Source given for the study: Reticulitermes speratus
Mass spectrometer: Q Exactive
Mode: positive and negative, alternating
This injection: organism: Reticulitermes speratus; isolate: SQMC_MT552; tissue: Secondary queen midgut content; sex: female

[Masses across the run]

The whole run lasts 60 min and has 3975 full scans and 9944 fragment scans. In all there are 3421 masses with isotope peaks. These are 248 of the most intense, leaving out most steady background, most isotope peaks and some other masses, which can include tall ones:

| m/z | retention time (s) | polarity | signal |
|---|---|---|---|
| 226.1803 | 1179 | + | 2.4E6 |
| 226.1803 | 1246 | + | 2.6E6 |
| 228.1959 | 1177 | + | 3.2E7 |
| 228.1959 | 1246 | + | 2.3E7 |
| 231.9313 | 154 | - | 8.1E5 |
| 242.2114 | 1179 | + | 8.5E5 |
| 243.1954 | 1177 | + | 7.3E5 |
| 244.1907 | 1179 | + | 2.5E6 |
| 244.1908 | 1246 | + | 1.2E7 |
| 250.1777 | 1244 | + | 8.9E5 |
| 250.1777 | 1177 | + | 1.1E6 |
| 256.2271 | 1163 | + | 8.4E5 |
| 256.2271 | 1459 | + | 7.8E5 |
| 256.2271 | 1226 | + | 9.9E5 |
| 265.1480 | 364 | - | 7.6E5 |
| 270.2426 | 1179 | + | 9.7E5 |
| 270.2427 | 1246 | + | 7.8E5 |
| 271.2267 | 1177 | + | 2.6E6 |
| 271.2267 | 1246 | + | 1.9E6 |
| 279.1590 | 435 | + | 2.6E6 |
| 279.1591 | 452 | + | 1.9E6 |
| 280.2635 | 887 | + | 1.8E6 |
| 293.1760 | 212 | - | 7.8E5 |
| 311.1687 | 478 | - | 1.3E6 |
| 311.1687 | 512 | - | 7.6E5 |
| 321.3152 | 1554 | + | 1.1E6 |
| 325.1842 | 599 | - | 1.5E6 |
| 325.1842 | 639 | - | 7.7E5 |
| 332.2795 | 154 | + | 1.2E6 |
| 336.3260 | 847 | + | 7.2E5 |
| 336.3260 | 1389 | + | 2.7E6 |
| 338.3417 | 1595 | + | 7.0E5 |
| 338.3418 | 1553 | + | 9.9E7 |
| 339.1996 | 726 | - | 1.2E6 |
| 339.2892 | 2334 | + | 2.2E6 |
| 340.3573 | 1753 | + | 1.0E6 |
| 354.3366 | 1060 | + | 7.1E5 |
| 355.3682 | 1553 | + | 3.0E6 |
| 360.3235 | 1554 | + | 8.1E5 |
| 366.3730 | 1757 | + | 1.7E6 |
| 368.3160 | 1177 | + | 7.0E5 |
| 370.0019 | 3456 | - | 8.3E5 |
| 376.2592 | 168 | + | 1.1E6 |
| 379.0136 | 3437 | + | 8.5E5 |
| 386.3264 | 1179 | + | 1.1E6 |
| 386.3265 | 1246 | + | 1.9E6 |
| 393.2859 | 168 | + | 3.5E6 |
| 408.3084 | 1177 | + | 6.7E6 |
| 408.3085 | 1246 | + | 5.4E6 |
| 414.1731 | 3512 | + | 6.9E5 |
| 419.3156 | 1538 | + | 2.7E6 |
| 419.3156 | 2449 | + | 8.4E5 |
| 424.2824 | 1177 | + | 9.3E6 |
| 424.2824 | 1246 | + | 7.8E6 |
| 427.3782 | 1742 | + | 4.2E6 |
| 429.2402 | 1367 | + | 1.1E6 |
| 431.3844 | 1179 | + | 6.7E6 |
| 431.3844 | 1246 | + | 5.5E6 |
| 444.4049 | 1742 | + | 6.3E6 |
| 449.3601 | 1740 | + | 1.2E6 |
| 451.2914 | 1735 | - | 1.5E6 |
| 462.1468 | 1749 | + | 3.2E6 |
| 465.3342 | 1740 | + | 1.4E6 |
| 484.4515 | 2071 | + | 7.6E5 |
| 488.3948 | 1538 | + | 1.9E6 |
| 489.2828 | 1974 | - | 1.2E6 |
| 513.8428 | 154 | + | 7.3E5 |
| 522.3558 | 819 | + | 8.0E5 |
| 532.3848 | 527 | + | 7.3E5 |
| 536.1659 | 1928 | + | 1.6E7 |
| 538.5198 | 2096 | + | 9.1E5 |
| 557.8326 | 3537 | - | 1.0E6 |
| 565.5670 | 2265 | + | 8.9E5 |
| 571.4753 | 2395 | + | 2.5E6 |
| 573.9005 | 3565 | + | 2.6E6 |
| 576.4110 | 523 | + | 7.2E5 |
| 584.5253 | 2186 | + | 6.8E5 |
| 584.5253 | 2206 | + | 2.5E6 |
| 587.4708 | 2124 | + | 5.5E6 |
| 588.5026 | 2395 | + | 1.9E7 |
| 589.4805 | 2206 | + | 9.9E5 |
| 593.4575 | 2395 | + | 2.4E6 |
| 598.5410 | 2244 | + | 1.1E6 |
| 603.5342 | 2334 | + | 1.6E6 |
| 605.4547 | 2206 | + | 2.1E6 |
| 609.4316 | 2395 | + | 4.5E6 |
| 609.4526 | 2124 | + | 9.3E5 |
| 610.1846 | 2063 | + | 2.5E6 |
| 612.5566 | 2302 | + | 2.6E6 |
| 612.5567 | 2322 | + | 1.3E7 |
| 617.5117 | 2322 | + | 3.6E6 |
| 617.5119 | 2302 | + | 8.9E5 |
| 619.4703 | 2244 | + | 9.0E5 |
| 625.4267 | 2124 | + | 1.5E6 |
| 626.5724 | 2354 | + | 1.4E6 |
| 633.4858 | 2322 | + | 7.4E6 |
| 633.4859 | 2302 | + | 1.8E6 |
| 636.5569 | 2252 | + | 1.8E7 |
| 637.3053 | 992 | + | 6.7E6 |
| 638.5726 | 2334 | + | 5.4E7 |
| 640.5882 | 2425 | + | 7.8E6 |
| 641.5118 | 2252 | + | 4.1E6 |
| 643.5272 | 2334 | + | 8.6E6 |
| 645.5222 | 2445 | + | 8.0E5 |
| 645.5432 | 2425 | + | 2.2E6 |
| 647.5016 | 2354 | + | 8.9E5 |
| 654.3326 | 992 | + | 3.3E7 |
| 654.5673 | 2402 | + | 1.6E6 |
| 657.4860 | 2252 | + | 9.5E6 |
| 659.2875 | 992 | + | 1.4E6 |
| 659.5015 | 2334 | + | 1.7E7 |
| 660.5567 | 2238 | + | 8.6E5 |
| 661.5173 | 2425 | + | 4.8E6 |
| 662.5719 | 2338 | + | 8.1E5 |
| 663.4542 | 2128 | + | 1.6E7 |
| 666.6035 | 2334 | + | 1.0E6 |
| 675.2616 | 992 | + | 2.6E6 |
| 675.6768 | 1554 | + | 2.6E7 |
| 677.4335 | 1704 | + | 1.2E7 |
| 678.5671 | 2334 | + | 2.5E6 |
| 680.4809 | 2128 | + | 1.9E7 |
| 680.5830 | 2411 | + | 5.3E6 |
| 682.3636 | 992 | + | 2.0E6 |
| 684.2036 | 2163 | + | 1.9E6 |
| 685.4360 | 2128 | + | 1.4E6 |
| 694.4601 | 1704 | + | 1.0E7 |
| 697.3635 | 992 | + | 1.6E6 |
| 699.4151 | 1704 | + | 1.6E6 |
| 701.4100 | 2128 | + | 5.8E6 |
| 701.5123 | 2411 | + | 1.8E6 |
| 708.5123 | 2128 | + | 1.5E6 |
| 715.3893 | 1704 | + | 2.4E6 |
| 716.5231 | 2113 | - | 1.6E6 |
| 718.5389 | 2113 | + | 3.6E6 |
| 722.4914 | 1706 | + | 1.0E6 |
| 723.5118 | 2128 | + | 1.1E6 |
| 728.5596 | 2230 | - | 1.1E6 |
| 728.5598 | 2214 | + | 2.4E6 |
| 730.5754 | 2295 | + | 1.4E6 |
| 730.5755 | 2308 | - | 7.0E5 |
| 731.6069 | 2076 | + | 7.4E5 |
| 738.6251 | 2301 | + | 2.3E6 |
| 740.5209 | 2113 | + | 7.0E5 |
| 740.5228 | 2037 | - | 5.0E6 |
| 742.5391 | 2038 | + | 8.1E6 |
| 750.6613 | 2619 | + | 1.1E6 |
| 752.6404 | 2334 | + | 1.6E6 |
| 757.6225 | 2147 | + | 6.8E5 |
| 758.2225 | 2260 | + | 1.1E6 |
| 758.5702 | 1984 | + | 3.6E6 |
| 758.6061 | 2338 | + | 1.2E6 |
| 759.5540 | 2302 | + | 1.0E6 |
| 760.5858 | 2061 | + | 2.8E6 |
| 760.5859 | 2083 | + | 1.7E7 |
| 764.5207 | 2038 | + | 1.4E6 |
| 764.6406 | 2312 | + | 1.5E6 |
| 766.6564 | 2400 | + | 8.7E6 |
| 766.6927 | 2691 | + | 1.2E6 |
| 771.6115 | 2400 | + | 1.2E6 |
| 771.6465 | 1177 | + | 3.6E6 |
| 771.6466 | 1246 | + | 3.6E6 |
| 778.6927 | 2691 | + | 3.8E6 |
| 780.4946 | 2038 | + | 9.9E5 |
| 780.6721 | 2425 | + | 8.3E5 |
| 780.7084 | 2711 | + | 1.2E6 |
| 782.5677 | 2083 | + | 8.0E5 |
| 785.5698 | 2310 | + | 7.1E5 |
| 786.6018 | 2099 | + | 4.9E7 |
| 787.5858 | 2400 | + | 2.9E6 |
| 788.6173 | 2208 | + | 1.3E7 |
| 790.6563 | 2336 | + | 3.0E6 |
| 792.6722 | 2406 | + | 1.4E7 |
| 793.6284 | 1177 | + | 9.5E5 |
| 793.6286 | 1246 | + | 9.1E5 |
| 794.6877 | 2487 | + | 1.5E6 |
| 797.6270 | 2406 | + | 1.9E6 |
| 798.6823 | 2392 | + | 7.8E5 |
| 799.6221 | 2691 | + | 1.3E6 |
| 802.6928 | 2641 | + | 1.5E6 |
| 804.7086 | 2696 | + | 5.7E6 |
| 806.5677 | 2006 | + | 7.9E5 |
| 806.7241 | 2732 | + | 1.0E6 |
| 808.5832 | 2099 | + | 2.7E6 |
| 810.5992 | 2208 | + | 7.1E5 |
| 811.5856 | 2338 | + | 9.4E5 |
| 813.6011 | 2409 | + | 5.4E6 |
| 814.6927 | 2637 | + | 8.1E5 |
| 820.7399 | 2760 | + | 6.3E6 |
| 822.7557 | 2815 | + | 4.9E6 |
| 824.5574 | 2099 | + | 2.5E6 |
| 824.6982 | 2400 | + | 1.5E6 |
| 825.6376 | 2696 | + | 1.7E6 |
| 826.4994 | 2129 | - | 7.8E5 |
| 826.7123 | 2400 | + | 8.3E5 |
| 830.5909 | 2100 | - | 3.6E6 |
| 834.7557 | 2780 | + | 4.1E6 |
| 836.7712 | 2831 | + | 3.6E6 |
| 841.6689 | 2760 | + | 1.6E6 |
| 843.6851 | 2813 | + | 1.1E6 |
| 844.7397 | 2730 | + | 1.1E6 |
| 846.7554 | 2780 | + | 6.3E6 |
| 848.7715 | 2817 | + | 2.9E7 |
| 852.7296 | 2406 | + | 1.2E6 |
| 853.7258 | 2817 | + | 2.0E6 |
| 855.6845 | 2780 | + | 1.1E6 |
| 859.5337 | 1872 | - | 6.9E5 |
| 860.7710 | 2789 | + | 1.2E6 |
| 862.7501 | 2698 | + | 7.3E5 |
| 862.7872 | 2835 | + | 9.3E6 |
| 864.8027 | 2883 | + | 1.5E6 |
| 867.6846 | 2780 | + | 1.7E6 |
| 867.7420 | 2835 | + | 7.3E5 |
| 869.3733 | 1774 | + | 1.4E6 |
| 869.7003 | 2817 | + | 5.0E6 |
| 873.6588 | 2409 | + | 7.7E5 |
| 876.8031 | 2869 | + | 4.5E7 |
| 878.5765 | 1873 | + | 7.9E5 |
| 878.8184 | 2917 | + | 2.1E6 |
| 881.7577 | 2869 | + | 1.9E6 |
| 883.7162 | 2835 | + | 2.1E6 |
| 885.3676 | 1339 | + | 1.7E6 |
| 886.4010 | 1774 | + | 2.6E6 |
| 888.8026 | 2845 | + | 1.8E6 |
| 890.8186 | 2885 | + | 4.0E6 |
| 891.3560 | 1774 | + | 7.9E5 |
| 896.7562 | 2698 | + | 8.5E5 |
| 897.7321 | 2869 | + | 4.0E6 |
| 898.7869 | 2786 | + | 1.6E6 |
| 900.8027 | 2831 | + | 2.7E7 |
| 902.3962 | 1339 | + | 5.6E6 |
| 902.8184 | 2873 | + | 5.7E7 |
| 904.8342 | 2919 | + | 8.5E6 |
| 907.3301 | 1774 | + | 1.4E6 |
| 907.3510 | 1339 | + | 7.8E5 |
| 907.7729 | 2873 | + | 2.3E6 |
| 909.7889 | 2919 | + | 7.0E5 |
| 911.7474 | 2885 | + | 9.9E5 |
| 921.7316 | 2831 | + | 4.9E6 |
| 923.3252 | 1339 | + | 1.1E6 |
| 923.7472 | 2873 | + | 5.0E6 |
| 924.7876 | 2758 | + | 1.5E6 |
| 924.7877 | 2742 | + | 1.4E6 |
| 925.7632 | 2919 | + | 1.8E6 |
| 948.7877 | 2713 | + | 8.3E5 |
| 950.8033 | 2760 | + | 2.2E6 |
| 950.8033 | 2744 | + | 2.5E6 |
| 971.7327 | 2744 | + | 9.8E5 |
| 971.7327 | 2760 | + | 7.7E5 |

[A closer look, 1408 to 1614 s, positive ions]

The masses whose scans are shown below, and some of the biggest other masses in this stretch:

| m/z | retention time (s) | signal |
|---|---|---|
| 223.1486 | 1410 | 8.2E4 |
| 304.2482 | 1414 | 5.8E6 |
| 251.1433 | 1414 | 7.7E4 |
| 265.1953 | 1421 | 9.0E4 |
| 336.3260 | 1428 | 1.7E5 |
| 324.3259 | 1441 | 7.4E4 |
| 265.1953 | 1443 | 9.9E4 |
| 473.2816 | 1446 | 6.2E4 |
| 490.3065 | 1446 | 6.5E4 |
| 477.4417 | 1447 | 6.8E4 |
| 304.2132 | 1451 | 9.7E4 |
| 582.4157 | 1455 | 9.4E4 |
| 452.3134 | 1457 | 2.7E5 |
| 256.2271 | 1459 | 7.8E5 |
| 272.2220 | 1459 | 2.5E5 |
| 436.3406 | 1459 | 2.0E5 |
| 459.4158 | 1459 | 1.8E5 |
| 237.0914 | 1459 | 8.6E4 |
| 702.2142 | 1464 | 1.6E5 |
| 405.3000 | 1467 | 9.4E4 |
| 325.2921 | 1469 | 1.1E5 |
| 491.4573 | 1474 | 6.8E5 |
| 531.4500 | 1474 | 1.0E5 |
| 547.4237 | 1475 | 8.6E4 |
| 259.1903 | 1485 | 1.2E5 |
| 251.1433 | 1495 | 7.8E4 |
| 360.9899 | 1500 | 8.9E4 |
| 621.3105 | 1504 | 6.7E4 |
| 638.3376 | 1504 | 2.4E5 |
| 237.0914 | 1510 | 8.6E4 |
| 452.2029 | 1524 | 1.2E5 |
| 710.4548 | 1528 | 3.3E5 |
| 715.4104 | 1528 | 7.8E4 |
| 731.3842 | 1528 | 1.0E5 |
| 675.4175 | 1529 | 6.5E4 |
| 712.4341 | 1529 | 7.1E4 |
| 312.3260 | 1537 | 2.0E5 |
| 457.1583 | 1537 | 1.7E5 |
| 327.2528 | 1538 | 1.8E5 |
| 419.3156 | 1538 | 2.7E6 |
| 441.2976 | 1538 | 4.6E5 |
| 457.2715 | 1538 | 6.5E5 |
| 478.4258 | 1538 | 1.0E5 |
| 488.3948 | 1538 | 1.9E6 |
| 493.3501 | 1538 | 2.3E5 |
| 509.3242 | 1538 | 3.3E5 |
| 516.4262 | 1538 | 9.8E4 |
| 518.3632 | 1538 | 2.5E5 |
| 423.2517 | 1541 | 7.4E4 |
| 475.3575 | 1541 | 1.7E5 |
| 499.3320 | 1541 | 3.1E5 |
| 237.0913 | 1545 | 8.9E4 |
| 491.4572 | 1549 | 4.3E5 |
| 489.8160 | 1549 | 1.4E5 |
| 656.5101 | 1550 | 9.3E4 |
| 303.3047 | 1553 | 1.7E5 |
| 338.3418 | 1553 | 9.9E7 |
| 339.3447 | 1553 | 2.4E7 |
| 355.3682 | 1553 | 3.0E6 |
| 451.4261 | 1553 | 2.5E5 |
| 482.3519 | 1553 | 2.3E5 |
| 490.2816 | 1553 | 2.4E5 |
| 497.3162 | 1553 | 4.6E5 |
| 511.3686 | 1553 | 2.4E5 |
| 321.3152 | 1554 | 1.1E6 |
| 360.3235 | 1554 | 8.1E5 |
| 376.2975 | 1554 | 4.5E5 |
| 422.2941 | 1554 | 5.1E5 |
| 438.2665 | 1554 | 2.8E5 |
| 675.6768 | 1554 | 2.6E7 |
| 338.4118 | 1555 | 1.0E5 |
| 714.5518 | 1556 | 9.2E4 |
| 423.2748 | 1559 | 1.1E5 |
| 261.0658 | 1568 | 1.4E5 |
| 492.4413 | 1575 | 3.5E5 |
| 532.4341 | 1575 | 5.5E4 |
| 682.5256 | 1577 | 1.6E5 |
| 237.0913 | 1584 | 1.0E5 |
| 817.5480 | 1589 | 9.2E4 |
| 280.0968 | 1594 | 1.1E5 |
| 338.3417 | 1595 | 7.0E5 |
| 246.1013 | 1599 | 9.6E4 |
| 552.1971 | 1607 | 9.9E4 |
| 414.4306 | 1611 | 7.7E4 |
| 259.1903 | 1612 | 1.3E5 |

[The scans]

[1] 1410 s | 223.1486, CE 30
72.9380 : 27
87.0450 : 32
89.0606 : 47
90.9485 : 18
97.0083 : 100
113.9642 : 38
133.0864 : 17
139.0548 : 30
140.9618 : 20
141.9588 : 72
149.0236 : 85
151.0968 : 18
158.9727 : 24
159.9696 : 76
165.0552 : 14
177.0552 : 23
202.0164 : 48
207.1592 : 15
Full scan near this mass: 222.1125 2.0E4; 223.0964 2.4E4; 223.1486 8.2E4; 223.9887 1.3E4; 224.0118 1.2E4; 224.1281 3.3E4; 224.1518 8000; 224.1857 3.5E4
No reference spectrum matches. Formula: undetermined.

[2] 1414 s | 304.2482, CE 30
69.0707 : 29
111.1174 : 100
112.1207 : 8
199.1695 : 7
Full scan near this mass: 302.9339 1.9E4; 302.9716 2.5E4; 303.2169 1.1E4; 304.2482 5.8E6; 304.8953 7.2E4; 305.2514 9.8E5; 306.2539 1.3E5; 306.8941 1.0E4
[M+NH4]+ of C16H30O4, probably 2,2,4-Trimethyl-1,3-pentadienol diisobutyrate, CC(C)C(=O)OCC(C)(C)C(OC(=O)C(C)C)C(C)C. (p = 0.87).
Structure candidates for C16H30O4 [M+NH4]+, most likely first: 2,2,4-Trimethyl-1,3-pentadienol diisobutyrate, CC(C)C(=O)OCC(C)(C)C(OC(=O)C(C)C)C(C)C (87%) | (3-butanoyloxy-2,2,4-trimethylpentyl) butanoate, CCCC(=O)OCC(C)(C)C(OC(=O)CCC)C(C)C (4%) | none of these (9%)
Peak formulas, by exact mass: m/z 69.0707 C5H9+ | m/z 111.1174 C8H15+ | m/z 199.1695 C12H23O2+

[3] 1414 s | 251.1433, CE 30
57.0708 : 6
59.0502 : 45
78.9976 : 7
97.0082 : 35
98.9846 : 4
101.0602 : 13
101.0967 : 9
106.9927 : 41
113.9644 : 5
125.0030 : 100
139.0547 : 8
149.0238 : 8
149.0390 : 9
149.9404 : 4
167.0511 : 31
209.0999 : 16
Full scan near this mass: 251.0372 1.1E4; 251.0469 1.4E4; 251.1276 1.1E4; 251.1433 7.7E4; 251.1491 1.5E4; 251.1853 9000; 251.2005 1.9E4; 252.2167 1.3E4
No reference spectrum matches. Formula: undetermined. The spectrum may be mixed.

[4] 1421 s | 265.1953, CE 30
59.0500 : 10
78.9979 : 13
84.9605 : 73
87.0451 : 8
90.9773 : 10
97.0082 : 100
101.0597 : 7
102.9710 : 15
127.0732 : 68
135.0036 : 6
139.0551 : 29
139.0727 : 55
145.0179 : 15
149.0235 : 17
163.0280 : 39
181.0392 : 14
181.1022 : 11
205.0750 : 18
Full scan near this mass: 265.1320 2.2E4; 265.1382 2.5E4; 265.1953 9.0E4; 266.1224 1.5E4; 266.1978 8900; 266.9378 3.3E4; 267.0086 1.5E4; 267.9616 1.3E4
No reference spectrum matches. Formula: undetermined.

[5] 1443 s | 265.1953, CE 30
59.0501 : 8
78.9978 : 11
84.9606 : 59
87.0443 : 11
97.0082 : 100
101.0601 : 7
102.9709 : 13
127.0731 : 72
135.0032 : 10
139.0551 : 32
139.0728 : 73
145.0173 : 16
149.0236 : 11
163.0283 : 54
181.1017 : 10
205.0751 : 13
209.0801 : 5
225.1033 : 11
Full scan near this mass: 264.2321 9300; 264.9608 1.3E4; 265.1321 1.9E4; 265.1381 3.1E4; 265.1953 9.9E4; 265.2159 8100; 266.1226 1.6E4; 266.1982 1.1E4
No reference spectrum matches. Formula: undetermined.

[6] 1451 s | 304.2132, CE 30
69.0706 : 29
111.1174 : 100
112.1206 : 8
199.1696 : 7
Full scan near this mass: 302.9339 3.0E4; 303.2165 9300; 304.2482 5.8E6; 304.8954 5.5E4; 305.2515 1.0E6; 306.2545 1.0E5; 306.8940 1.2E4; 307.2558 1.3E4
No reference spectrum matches. Formula: undetermined. The spectrum may be mixed.

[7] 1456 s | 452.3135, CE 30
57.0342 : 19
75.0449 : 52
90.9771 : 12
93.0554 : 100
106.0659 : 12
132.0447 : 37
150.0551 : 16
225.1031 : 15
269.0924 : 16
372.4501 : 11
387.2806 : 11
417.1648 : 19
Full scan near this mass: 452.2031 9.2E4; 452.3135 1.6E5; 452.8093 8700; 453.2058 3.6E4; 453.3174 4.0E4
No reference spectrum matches. Formula: undetermined.

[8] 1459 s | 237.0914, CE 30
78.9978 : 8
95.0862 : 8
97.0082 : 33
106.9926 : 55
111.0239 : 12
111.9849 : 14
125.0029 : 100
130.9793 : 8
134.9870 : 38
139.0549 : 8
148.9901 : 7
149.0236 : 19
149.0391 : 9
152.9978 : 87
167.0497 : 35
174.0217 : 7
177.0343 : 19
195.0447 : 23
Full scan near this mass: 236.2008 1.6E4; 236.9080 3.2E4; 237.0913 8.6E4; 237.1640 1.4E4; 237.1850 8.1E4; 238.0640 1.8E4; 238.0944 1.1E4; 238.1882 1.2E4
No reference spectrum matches. Formula: undetermined. The spectrum may be mixed.

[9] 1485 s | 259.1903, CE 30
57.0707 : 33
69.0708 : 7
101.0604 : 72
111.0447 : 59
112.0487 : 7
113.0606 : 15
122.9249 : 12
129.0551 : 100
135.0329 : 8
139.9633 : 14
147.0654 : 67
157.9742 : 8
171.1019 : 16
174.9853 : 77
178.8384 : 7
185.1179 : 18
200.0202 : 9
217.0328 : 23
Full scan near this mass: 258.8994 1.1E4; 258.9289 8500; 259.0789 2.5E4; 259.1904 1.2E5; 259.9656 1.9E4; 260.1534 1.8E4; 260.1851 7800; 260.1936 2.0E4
Tentatively dibutyladipate, CCCCOC(=O)CCCCC(=O)OCCCC (C14H26O4, [M+H]+). (p = 0.55).
Structure candidates for C14H26O4 [M+H]+, most likely first: dibutyladipate, CCCCOC(=O)CCCCC(=O)OCCCC (55%) | Diisobutyl adipate, CC(C)COC(=O)CCCCC(=O)OCC(C)C (19%) | none of these (26%)
Peak formulas, by exact mass: m/z 57.0707 C4H9+ | m/z 69.0708 C5H9+ | m/z 101.0604 C5H9O2+ | m/z 111.0447 C6H7O2+ | m/z 113.0606 C6H9O2+ | m/z 129.0551 C6H9O3+ | m/z 147.0654 C6H11O4+ | m/z 171.1019 C9H15O3+ (loss of C5H12O) | m/z 185.1179 C10H17O3+ (loss of C4H10O)

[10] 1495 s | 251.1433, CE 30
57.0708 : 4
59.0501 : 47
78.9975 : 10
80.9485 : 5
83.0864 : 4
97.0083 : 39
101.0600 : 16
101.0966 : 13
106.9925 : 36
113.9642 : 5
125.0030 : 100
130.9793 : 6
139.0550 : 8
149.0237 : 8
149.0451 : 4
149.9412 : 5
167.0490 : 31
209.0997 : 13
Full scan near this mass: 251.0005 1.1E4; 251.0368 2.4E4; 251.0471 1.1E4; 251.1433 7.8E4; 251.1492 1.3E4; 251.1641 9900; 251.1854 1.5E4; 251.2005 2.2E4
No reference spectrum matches. Formula: undetermined. The spectrum may be mixed.

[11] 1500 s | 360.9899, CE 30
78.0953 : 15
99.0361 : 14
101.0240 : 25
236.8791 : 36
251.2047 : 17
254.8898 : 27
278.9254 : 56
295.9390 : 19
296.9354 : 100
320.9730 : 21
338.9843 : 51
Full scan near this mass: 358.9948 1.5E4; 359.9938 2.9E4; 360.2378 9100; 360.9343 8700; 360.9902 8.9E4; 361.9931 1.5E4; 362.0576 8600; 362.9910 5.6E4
Reads as inorganic or metal-containing ion. (p = 0.80)

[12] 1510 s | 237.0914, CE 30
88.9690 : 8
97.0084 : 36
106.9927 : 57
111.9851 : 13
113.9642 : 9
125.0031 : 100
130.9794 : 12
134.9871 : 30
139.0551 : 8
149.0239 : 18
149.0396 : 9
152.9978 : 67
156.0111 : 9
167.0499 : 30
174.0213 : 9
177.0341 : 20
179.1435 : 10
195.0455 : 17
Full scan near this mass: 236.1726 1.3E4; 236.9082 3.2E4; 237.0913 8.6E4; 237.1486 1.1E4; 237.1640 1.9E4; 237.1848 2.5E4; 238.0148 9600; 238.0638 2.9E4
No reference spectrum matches. Formula: undetermined. The spectrum may be mixed.

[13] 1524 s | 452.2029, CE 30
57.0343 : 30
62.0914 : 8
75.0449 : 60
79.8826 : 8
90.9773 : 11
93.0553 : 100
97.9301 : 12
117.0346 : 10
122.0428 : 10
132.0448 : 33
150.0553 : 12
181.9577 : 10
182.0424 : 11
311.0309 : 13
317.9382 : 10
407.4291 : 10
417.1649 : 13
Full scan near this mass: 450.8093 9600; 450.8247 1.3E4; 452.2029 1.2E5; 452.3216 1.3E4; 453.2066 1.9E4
C21H30N3O8+; most likely C21H26N2O8 as [M+NH4]+. No structure assigned. (p = 0.88). Likely class: Benzene and substituted derivatives. This scan alone may not settle the call.
Structure candidates for C21H26N2O8 [M+NH4]+, most likely first: O=C(Nc1ccc(Cc2ccc(NC(=O)OCC(O)CO)cc2)cc1)OCC(O)CO (in silico) (17%) | O=C(Nc1ccc(Cc2ccc(NC(=O)OC(CO)CO)cc2)cc1)OC(CO)CO (5%) | none of these (78%)
Peak formulas, by exact mass: m/z 57.0343 C3H5O+ | m/z 75.0449 C3H7O2+ | m/z 93.0553 C3H9O3+ | m/z 117.0346 C8H5O+ | m/z 132.0448 C8H6NO+ | m/z 150.0553 C8H8NO2+

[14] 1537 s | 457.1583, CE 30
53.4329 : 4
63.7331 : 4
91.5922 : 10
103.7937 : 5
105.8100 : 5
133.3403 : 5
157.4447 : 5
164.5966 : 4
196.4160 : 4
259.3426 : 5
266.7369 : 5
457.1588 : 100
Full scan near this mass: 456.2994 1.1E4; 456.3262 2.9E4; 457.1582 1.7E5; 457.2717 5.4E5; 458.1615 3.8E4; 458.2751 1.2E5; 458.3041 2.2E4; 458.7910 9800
Ion formula probably C21H26N2NaO8+. Another ion of the same compound would help confirm this. The spectrum may be mixed.

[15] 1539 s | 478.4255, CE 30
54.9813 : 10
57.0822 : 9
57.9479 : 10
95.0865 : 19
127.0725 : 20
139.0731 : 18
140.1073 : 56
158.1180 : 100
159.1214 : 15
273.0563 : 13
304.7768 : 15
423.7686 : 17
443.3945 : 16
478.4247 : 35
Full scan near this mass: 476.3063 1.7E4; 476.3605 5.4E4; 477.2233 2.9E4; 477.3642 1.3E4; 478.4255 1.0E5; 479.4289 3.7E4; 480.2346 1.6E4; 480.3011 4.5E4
Ion formula probably C30H56NO3+. (p = 0.55).
Peak formulas, by exact mass: m/z 95.0865 C7H11+ | m/z 140.1073 C8H14NO+ | m/z 158.1180 C8H16NO2+ | m/z 478.4247 C30H56NO3+ precursor

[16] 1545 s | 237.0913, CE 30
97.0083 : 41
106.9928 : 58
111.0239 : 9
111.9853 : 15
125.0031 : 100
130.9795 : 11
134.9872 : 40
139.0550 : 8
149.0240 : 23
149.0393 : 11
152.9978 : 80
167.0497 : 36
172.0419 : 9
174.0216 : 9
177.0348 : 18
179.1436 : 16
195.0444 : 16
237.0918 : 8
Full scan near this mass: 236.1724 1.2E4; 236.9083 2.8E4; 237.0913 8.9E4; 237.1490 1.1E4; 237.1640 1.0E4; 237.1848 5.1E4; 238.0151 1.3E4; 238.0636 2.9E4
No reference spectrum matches. Formula: undetermined. The spectrum may be mixed.

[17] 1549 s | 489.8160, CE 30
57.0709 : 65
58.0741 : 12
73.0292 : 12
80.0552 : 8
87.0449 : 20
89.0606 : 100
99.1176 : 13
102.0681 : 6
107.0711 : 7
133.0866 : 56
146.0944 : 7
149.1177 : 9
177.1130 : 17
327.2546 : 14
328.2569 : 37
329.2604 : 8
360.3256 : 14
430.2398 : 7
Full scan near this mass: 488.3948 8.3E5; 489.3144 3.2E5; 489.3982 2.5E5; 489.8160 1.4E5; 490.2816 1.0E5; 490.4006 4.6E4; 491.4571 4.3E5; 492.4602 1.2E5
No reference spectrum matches. Formula: undetermined. The spectrum may be mixed.

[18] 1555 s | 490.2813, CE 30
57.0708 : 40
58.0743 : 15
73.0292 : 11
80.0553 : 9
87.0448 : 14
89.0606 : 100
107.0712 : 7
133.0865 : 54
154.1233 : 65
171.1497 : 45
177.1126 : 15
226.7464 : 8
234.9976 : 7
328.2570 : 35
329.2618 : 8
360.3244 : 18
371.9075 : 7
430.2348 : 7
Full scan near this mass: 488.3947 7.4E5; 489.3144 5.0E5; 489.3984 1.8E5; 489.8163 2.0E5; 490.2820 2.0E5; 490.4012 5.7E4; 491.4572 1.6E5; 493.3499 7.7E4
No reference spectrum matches. Formula: undetermined. The spectrum may be mixed.

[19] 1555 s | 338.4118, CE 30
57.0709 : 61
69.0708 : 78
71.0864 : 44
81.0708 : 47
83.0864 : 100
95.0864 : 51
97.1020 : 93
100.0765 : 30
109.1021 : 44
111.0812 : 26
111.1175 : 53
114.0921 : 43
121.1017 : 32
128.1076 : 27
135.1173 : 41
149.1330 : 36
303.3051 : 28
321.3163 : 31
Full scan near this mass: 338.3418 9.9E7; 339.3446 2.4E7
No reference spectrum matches. Formula: undetermined. The spectrum may be mixed.

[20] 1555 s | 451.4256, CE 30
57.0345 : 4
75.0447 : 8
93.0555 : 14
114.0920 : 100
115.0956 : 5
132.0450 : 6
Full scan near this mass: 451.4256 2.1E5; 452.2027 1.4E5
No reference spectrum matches. Candidate ion formulas, none certain: C28H55N2O2+ 0.50. Under C28H55N2O2+: fragments: 114.0920 C6H12NO+, 75.0447 C3H7O2+, 57.0345 C3H5O+.

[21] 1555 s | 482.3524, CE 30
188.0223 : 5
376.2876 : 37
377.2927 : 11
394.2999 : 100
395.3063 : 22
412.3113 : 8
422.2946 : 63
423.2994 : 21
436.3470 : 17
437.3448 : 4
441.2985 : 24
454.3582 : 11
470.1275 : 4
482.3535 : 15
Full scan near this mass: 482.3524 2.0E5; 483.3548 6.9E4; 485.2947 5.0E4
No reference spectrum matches. Formula: undetermined. Neutral losses: CO to 454.3582, CH2O2 to 436.3470.

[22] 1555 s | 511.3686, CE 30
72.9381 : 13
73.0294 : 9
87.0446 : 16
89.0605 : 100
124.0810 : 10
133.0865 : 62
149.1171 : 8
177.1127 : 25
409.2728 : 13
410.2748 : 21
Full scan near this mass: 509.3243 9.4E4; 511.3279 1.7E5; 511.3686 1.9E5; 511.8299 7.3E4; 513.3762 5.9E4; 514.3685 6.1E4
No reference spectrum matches. Formula: undetermined. The spectrum may be mixed.

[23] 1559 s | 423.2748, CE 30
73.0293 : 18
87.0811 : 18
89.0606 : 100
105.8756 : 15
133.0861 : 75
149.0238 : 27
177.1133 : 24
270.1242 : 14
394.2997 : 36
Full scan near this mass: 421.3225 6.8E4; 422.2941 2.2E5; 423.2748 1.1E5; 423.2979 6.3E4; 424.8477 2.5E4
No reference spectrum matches. Formula: undetermined.

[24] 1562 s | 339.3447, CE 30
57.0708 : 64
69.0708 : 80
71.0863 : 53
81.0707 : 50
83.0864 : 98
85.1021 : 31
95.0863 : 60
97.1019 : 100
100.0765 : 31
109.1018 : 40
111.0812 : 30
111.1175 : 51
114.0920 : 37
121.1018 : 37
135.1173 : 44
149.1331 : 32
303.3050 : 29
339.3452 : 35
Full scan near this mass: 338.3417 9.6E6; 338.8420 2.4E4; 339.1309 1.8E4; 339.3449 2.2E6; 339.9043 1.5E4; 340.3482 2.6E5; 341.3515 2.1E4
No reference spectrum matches. Formula: undetermined.

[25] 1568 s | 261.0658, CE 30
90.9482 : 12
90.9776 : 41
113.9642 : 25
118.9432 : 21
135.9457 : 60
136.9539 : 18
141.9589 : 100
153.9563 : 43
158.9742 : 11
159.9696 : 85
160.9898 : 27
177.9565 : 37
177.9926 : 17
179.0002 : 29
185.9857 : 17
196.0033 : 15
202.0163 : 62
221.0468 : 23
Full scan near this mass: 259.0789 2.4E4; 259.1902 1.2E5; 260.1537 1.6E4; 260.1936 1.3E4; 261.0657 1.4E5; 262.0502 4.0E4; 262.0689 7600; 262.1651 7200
Reads as iron adduct ion (FeC9H19NO4+). (p = 0.83)

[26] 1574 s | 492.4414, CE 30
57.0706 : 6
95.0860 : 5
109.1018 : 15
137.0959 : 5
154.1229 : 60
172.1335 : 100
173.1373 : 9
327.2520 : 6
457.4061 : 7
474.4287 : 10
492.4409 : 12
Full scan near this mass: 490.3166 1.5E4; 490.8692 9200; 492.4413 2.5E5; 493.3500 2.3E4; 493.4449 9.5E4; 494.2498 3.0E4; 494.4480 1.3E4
Ion formula probably C31H58NO3+. (p = 0.87).
Peak formulas, by exact mass: m/z 57.0706 C4H9+ | m/z 95.0860 C7H11+ | m/z 109.1018 C8H13+ | m/z 137.0959 C9H13O+ | m/z 154.1229 C9H16NO+ | m/z 172.1335 C9H18NO2+ | m/z 457.4061 C31H53O2+ (loss of H2O + NH3) | m/z 492.4409 C31H58NO3+ precursor

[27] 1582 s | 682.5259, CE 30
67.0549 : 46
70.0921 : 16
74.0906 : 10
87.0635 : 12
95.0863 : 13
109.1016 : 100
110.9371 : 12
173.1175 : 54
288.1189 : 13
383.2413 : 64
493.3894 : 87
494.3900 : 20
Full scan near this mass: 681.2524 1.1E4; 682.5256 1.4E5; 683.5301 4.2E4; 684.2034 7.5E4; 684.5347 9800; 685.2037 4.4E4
Ion formula probably C39H72NO8+.
Peak formulas, by exact mass: m/z 67.0549 C5H7+ | m/z 95.0863 C7H11+ | m/z 109.1016 C8H13+ | m/z 173.1175 C9H17O3+ | m/z 493.3894 C30H53O5+

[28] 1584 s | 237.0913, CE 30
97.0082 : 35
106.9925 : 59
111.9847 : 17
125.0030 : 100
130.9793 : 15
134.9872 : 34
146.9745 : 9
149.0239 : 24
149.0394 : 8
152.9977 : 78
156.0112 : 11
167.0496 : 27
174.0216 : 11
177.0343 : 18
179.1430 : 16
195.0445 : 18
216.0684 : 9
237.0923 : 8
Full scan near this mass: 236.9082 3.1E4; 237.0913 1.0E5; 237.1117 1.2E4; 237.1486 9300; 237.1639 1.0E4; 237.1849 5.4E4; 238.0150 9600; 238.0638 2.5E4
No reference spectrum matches. Formula: undetermined. The spectrum may be mixed.

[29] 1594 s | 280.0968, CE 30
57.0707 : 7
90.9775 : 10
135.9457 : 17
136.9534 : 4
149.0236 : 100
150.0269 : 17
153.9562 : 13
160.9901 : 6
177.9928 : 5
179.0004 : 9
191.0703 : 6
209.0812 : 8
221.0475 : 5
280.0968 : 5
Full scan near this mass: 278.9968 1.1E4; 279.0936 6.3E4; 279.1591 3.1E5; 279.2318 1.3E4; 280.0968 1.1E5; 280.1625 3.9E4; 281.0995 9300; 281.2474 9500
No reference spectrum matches. Candidate ion formulas, none certain: C17H14NO3+ 0.59. If right, neutral C17H13NO3, [M+H]+. Under C17H14NO3+: assigned product ions: 191.0703 C11H11O3+, 149.0236 C8H5O3+.

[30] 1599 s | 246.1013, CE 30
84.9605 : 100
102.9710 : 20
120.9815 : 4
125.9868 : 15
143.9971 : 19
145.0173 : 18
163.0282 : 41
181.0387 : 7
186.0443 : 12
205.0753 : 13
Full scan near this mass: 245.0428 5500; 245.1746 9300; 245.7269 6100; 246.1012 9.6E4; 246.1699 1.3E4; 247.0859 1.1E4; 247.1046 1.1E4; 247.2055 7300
Reads as calcium adduct ion (CaC9H20NO4+). (p = 0.85)

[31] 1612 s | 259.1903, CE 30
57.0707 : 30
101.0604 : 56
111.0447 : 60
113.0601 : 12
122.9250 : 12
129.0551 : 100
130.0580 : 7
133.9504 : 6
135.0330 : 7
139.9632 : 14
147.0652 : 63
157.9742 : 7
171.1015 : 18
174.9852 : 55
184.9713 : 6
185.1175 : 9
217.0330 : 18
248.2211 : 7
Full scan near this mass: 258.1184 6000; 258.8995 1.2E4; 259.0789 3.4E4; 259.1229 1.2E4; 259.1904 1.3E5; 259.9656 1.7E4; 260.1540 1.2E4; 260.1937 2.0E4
Tentatively dibutyladipate, CCCCOC(=O)CCCCC(=O)OCCCC (C14H26O4, [M+H]+). (p = 0.55).
Structure candidates for C14H26O4 [M+H]+, most likely first: dibutyladipate, CCCCOC(=O)CCCCC(=O)OCCCC (55%) | Diisobutyl adipate, CC(C)COC(=O)CCCCC(=O)OCC(C)C (19%) | none of these (26%)
Peak formulas, by exact mass: m/z 57.0707 C4H9+ | m/z 101.0604 C5H9O2+ | m/z 111.0447 C6H7O2+ | m/z 113.0601 C6H9O2+ | m/z 129.0551 C6H9O3+ | m/z 147.0652 C6H11O4+ | m/z 171.1015 C9H15O3+ (loss of C5H12O) | m/z 185.1175 C10H17O3+ (loss of C4H10O)

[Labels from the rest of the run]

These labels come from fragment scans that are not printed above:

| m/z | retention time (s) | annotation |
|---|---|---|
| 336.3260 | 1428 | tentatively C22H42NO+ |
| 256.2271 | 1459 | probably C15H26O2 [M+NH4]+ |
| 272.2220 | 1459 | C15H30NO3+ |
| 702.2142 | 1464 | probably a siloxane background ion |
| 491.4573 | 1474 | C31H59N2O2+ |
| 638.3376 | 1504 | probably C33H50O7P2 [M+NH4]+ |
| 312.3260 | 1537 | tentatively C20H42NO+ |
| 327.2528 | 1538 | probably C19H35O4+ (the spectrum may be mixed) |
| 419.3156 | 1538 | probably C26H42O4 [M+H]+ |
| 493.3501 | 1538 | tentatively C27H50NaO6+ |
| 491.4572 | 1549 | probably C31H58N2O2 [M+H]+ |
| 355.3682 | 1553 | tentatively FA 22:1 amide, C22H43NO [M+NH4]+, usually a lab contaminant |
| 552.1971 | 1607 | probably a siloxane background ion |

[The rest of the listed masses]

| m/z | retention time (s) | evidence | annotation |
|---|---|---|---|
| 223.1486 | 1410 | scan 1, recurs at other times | unknown (perhaps background, or a peak's tail) |
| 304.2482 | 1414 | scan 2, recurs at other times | likely 2,2,4-Trimethyl-1,3-pentadienol diisobutyrate, C16H30O4 [M+NH4]+, usually a lab contaminant (perhaps background, or a peak's tail) |
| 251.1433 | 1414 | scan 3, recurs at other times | unknown (perhaps background, or a peak's tail) |
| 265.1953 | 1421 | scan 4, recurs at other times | unknown (perhaps background, or a peak's tail) |
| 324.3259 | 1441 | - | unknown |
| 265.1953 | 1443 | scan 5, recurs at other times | unknown (perhaps background, or a peak's tail) |
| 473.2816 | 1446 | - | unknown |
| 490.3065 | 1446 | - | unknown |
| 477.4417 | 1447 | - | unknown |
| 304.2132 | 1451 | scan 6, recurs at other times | unknown (perhaps background, or a peak's tail) |
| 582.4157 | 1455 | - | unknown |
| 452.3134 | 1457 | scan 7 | unknown |
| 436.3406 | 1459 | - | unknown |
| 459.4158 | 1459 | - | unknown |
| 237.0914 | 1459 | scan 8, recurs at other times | unknown (perhaps background, or a peak's tail) |
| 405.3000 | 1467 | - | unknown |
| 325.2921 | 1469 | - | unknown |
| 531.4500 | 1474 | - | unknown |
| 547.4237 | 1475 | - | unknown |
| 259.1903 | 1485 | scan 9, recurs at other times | tentatively dibutyladipate, C14H26O4 [M+H]+, usually a lab contaminant (perhaps background, or a peak's tail) |
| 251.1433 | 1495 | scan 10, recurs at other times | unknown (perhaps background, or a peak's tail) |
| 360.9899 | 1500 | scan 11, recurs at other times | probably an inorganic or metal-containing ion (perhaps background, or a peak's tail) |
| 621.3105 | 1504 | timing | probably [M+H]+ of the molecule that gives 638.3376 (C33H50O7P2) |
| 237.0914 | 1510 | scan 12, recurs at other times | unknown (perhaps background, or a peak's tail) |
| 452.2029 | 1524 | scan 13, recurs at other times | probably C21H26N2O8 [M+NH4]+ (perhaps background, or a peak's tail) |
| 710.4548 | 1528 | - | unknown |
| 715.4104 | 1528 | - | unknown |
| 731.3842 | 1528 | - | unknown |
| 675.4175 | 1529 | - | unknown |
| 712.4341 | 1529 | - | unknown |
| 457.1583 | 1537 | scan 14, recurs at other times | tentatively C21H26N2NaO8+ (the spectrum may be mixed) (perhaps background, or a peak's tail) |
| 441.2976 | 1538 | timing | probably [M+Na]+ of the molecule that gives 419.3156 (C26H42O4) |
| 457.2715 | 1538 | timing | probably [M+K]+ of the molecule that gives 419.3156 (C26H42O4) |
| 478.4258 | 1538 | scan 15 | tentatively C30H56NO3+ |
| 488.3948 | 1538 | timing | probably [M+NH4]+ of the molecule that gives 493.3501 (tentatively C27H50O6) |
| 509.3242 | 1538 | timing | probably [M+K]+ of the molecule that gives 493.3501 (tentatively C27H50O6) |
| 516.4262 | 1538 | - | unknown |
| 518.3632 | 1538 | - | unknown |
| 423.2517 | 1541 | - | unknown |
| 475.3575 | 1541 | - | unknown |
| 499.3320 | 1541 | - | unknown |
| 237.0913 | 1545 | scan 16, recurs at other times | unknown (perhaps background, or a peak's tail) |
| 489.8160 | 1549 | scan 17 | unknown |
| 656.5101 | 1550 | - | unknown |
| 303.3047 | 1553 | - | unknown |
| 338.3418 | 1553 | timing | probably [M+H]+ of the molecule that gives 355.3682 (tentatively FA 22:1 amide), usually a lab contaminant |
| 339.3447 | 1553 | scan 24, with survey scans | probably an isotope peak of 338.3418 |
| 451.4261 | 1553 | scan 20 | unknown |
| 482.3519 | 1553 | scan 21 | unknown |
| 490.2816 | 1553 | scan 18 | unknown |
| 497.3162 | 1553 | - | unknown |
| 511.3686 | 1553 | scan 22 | unknown |
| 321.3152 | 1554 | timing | probably [M+H-NH3]+ of the molecule that gives 355.3682 (tentatively FA 22:1 amide), usually a lab contaminant |
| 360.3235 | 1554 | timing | probably [M+Na]+ of the molecule that gives 355.3682 (tentatively FA 22:1 amide), usually a lab contaminant |
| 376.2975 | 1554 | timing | probably [M+K]+ of the molecule that gives 355.3682 (tentatively FA 22:1 amide), usually a lab contaminant |
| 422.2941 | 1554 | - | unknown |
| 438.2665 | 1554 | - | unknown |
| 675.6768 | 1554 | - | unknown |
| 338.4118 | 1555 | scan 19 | unknown |
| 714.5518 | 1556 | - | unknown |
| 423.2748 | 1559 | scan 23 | unknown |
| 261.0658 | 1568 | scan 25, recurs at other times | probably an iron adduct ion (perhaps background, or a peak's tail) |
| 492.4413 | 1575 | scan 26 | tentatively C31H58NO3+ |
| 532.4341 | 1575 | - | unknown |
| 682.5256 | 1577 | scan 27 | tentatively C39H72NO8+ |
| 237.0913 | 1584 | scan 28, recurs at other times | unknown (perhaps background, or a peak's tail) |
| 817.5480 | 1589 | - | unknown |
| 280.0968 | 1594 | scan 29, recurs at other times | unknown (perhaps background, or a peak's tail) |
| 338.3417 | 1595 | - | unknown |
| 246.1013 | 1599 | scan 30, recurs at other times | probably a calcium adduct ion (perhaps background, or a peak's tail) |
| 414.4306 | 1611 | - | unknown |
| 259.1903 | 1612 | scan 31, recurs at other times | tentatively dibutyladipate, C14H26O4 [M+H]+, usually a lab contaminant (perhaps background, or a peak's tail) |

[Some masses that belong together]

- At 1504 s, 2 masses probably come from one molecule, C33H50O7P2: 638.3376 [M+NH4]+ and 621.3105 [M+H]+.
- At 1538 s, 3 masses probably come from one molecule, C26H42O4: 419.3156 [M+H]+, 441.2976 [M+Na]+ and 457.2715 [M+K]+.
- At 1538 s, 3 masses probably come from one molecule, C27H50O6: 493.3501 [M+Na]+, 488.3948 [M+NH4]+ and 509.3242 [M+K]+.
- At 1553 s, 5 masses probably come from one molecule, tentatively FA 22:1 amide (C22H43NO), usually a lab contaminant: 355.3682 [M+NH4]+, 338.3418 [M+H]+, 360.3235 [M+Na]+, 376.2975 [M+K]+ and 321.3152 [M+H-NH3]+.